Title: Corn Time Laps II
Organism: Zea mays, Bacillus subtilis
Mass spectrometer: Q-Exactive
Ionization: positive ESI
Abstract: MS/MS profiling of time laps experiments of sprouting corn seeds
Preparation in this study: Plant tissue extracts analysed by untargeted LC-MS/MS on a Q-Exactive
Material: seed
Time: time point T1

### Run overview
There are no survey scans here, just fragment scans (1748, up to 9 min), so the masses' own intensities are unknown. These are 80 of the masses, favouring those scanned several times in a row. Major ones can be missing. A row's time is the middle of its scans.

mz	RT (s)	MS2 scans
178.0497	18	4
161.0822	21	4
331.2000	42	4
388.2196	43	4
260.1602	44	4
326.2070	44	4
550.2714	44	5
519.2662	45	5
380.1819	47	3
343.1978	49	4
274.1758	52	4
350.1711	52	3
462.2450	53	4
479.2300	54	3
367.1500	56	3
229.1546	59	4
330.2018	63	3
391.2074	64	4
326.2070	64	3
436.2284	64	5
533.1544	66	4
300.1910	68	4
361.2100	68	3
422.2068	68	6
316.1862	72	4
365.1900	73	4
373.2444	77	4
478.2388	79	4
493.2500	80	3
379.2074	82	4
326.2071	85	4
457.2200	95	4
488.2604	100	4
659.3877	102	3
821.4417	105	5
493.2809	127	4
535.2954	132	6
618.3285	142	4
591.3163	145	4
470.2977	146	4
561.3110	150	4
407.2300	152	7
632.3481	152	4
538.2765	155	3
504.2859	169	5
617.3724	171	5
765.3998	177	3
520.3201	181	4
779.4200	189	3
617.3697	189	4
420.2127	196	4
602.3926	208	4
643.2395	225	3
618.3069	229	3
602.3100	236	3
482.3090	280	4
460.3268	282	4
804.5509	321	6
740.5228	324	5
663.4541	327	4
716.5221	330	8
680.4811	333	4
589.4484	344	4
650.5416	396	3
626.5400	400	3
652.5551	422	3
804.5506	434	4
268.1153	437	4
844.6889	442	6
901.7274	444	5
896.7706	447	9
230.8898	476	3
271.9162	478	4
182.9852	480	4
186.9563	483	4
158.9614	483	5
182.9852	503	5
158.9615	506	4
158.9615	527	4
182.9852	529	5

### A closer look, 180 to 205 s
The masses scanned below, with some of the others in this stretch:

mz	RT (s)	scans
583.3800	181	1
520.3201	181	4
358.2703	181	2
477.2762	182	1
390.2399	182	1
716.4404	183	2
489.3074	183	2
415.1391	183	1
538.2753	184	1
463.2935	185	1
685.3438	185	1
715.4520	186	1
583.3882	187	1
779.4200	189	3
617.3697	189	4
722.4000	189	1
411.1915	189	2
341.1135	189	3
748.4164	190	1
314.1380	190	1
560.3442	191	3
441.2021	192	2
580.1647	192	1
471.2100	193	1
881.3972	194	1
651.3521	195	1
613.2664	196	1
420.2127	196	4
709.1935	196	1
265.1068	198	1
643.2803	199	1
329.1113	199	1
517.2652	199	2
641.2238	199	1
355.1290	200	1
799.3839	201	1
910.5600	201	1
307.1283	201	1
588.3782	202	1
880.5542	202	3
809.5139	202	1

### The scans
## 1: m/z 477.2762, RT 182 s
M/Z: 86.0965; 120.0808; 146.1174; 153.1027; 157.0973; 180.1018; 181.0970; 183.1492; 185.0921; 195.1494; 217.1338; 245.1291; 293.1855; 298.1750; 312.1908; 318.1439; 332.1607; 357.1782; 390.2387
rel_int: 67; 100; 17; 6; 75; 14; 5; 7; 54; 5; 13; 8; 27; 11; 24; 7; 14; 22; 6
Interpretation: Low-mass fragments fit 153.1027 C8H13N2O+, 120.0808 C8H10N+, 86.0965 C5H12N+.

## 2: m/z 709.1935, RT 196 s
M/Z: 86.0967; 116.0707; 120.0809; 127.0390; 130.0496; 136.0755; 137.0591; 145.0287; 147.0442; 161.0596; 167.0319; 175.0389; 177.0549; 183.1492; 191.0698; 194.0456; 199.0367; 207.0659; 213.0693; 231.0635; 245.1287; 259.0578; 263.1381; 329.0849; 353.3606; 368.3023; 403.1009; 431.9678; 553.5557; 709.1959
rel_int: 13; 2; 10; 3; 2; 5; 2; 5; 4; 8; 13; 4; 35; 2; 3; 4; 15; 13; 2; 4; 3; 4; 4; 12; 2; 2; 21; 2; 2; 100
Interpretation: Low-mass fragments fit 130.0496 C5H8NO3+, 120.0809 C8H10N+, 116.0707 C5H10NO2+, 86.0967 C5H12N+.

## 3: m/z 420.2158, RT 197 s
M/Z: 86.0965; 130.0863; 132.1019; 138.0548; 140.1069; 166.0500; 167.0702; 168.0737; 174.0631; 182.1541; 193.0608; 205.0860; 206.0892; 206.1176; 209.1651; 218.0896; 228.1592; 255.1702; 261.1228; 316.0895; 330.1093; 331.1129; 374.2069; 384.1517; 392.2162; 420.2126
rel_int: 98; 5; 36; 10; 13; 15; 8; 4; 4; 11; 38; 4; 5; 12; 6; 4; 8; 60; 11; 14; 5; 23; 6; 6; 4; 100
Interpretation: Ion formula probably C21H30N3O6+. Confidence 0.51.
Peaks: 86.0965: C5H12N+ | 130.0863: C6H12NO2+ | 132.1019: C6H14NO2+ | 138.0548: C7H8NO2+ | 140.1069: C8H14NO+ | 166.0500: C8H8NO3+ | 167.0702: C9H11O3+ | 182.1541: C11H20NO+ | 193.0608: C9H9N2O3+ | 205.0860: C12H13O3+ | 206.1176: C12H16NO2+ | 209.1651: C12H21N2O+ | 228.1592: C12H22NO3+ | 255.1702: C13H23N2O3+ | 261.1228: C14H17N2O3+ | 374.2069: C20H28N3O4+ (loss of CH2O2) | 392.2162: C20H30N3O5+ (loss of CO) | 420.2126: C21H30N3O6+ precursor

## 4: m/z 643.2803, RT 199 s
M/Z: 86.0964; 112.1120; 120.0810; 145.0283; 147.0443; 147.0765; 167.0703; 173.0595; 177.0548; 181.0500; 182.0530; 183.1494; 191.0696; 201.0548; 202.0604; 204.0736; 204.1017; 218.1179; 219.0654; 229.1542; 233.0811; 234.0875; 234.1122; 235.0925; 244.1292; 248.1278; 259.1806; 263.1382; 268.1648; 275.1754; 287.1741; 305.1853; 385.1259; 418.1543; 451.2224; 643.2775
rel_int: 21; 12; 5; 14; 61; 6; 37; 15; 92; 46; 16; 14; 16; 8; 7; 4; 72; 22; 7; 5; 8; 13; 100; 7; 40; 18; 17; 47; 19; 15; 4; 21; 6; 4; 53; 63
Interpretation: Low-mass fragments fit 112.1120 C7H14N+, 86.0964 C5H12N+.

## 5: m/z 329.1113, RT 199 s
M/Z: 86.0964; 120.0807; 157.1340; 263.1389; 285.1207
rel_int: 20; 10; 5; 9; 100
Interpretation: Likely formula C15H18N2O5 ([M+Na]+, ion C15H18N2NaO5+). Confidence 0.78.
Peaks: 86.0964: C5H12N+ | 120.0807: C8H10N+ | 285.1207: C14H18N2NaO3+ (loss of CO2)

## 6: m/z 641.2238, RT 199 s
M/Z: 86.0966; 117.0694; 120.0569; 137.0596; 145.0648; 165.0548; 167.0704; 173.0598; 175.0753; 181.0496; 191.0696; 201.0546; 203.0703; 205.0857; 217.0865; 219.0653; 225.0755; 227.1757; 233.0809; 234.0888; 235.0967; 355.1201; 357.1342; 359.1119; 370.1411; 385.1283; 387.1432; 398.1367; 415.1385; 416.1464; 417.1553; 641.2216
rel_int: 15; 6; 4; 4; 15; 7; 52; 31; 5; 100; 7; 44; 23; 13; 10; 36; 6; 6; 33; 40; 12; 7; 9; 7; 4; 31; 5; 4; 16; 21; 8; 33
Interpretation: Low-mass fragments fit 117.0694 C9H9+, 86.0966 C5H12N+.

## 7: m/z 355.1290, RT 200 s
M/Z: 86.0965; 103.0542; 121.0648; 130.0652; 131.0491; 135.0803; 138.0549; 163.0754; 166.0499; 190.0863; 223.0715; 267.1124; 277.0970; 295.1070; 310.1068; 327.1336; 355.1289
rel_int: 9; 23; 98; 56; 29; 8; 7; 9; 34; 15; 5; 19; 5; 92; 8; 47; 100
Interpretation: Ion formula probably C19H19N2O5+. Confidence 0.51.
Peaks: 86.0965: C5H12N+ | 103.0542: C8H7+ | 121.0648: C8H9O+ | 130.0652: C9H8N+ | 131.0491: C9H7O+ | 135.0803: C9H11O+ | 138.0549: C7H8NO2+ | 163.0754: C10H11O2+ | 166.0499: C8H8NO3+ | 190.0863: C11H12NO2+ | 223.0715: C10H11N2O4+ | 267.1124: C16H15N2O2+ (loss of C3H4O3) | 277.0970: C17H13N2O2+ (loss of C2H6O3) | 295.1070: C17H15N2O3+ (loss of C2H4O2) | 310.1068: C18H16NO4+ (loss of CH3NO) | 327.1336: C18H19N2O4+ (loss of CO) | 355.1289: C19H19N2O5+ precursor

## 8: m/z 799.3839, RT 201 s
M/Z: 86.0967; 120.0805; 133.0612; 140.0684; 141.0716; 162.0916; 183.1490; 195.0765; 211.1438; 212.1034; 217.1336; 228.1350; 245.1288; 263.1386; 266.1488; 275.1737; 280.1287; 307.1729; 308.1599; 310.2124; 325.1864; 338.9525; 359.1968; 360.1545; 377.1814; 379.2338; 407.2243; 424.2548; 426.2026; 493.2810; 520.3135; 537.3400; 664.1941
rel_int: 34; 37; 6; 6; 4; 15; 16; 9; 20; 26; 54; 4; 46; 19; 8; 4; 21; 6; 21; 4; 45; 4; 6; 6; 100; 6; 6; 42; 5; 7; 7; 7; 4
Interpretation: Low-mass fragments fit 120.0805 C8H10N+, 86.0967 C5H12N+.

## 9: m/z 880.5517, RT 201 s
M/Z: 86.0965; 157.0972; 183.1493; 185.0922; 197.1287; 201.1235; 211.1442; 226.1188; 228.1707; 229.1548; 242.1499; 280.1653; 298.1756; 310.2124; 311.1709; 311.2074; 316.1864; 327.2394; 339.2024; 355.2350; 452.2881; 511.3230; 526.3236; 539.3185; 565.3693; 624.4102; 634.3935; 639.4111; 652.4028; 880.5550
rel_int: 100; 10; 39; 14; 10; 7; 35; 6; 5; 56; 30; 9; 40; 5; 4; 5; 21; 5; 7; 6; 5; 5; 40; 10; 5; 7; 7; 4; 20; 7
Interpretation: Ion formula probably C42H74N9O11+. Confidence 0.57.
Peaks: 86.0965: C5H12N+ | 157.0972: C7H13N2O2+ | 183.1493: C10H19N2O+ | 185.0922: C8H13N2O3+ | 197.1287: C10H17N2O2+ | 201.1235: C9H17N2O3+ | 211.1442: C11H19N2O2+ | 226.1188: C10H16N3O3+ | 228.1707: C11H22N3O2+ | 229.1548: C11H21N2O3+ | 242.1499: C11H20N3O3+ | 280.1653: C14H22N3O3+ | 310.2124: C16H28N3O3+ | 327.2394: C16H31N4O3+ | 880.5550: C42H74N9O11+ precursor

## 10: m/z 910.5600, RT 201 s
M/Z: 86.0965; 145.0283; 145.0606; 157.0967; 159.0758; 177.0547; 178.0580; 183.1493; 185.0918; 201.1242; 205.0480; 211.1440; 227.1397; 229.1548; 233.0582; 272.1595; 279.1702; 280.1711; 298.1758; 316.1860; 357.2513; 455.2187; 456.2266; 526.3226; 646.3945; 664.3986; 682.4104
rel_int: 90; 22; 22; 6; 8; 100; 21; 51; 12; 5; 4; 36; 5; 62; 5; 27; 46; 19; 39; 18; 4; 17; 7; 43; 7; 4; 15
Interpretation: Low-mass fragments fit 159.0758 C6H11N2O3+, 145.0606 C5H9N2O3+, 86.0965 C5H12N+.

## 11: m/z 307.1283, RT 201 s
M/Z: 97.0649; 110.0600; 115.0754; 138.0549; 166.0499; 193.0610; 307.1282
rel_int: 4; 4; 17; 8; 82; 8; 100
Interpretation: Elutes with scan 5, and together they fit one molecule, C15H18N2O5, as [M+Na]+ there and [M+H]+ here. The ion is then C15H19N2O5+.
Peaks: 97.0649: C6H9O+ | 110.0600: C6H8NO+ | 115.0754: C6H11O2+ | 138.0549: C7H8NO2+ | 166.0499: C8H8NO3+ | 193.0610: C9H9N2O3+ | 307.1282: C15H19N2O5+ precursor

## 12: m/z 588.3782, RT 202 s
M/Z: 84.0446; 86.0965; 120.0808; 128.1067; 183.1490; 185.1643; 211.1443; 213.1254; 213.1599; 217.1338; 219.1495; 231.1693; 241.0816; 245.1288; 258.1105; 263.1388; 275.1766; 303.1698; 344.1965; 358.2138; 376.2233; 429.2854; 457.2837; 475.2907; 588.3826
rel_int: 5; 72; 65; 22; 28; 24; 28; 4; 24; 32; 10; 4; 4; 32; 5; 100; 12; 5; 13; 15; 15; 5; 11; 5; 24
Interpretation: Low-mass fragments fit 120.0808 C8H10N+, 86.0965 C5H12N+, 84.0446 C4H6NO+.

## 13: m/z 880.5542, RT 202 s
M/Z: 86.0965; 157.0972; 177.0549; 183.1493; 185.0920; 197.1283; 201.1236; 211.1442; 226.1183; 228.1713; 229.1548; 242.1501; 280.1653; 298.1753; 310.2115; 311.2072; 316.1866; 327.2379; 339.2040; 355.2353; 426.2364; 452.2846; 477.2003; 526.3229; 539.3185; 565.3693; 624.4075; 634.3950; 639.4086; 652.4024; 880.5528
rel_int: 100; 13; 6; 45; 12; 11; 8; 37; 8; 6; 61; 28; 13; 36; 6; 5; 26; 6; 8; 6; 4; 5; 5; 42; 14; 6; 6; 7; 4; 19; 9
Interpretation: Ion formula probably C42H74N9O11+. Confidence 0.57.
Peaks: 86.0965: C5H12N+ | 157.0972: C7H13N2O2+ | 177.0549: C10H9O3+ | 183.1493: C10H19N2O+ | 185.0920: C8H13N2O3+ | 197.1283: C10H17N2O2+ | 201.1236: C9H17N2O3+ | 211.1442: C11H19N2O2+ | 226.1183: C10H16N3O3+ | 228.1713: C11H22N3O2+ | 229.1548: C11H21N2O3+ | 242.1501: C11H20N3O3+ | 280.1653: C14H22N3O3+ | 327.2379: C16H31N4O3+ | 880.5528: C42H74N9O11+ precursor

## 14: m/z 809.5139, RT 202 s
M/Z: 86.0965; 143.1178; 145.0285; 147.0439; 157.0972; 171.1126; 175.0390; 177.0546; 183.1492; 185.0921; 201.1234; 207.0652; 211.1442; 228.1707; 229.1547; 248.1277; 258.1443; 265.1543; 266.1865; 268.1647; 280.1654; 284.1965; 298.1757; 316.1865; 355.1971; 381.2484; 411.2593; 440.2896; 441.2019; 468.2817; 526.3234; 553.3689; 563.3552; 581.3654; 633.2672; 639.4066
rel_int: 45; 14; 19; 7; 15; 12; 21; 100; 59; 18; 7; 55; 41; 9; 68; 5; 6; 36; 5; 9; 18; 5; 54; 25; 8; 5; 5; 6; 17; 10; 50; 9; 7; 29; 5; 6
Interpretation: Ion formula probably C39H69N8O10+. Confidence 0.56.
Peaks: 86.0965: C5H12N+ | 143.1178: C7H15N2O+ | 145.0285: C9H5O2+ | 147.0439: C9H7O2+ | 157.0972: C7H13N2O2+ | 171.1126: C8H15N2O2+ | 175.0390: C10H7O3+ | 177.0546: C10H9O3+ | 183.1492: C10H19N2O+ | 185.0921: C8H13N2O3+ | 201.1234: C9H17N2O3+ | 211.1442: C11H19N2O2+ | 228.1707: C11H22N3O2+ | 229.1547: C11H21N2O3+ | 248.1277: C14H18NO3+ | 258.1443: C11H20N3O4+ | 265.1543: C14H21N2O3+ | 266.1865: C14H24N3O2+ | 268.1647: C13H22N3O3+ | 280.1654: C14H22N3O3+ | 284.1965: C14H26N3O3+ | 440.2896: C26H38N3O3+ | 526.3234: C25H44N5O7+

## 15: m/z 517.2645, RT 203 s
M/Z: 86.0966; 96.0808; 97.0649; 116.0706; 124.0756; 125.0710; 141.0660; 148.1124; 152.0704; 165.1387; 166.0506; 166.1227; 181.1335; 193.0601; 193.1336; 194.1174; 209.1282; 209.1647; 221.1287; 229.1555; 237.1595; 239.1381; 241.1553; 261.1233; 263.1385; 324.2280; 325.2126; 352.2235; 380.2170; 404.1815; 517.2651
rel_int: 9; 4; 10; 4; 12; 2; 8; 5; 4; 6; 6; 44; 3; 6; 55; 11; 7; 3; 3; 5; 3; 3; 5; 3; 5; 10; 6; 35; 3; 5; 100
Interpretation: Low-mass fragments fit 165.1387 C10H17N2+, 148.1124 C10H14N+, 116.0706 C5H10NO2+, 96.0808 C6H10N+, 86.0966 C5H12N+.

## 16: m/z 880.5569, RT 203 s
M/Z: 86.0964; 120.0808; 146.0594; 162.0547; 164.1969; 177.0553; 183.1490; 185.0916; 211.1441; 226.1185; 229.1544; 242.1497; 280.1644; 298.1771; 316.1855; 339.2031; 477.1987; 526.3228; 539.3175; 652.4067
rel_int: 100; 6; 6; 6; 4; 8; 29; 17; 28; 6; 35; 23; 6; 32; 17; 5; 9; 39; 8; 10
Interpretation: Ion formula probably C42H74N9O11+. Confidence 0.57.
Peaks: 86.0964: C5H12N+ | 120.0808: C8H10N+ | 146.0594: C9H8NO+ | 162.0547: C9H8NO2+ | 177.0553: C10H9O3+ | 183.1490: C10H19N2O+ | 185.0916: C8H13N2O3+ | 211.1441: C11H19N2O2+ | 226.1185: C10H16N3O3+ | 229.1544: C11H21N2O3+ | 242.1497: C11H20N3O3+

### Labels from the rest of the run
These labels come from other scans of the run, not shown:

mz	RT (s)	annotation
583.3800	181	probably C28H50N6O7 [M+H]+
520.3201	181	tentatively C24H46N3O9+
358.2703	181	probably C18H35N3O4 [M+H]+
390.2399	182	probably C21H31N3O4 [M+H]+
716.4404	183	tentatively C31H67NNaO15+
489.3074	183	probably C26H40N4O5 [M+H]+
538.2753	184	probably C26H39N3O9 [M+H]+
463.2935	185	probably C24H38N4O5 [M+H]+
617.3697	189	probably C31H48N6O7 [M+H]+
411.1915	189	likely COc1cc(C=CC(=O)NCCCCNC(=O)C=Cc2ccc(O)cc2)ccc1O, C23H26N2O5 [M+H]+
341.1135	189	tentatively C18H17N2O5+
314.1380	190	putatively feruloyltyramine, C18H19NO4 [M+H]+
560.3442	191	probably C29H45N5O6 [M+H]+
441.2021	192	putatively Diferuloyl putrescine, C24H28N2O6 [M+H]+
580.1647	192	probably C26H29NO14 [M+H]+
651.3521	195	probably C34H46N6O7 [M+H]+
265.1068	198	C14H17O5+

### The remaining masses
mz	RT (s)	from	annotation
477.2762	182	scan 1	unknown
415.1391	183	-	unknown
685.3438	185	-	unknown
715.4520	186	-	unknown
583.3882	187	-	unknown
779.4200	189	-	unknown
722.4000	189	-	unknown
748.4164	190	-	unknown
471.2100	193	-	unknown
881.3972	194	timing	probably [2M+H]+ of the molecule that gives 441.2021 (putatively Diferuloyl putrescine)
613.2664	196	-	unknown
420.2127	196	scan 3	tentatively C21H30N3O6+
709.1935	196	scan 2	unknown
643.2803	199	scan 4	unknown
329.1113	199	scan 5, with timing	probably [M+Na]+ of the molecule that gives 307.1283 (C15H18N2O5)
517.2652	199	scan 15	unknown
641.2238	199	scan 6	unknown
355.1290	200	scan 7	tentatively C19H19N2O5+
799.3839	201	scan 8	unknown
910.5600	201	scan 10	unknown
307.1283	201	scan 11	probably C15H18N2O5 [M+H]+
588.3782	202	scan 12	unknown
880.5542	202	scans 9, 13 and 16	tentatively C42H74N9O11+
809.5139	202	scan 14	tentatively C39H69N8O10+

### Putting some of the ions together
- At 192 s, 2 masses probably come from one molecule, putatively Diferuloyl putrescine (C24H28N2O6): 441.2021 [M+H]+ and 881.3972 [2M+H]+.
- At 201 s, 2 masses probably come from one molecule, C15H18N2O5: 307.1283 [M+H]+ and 329.1113 [M+Na]+.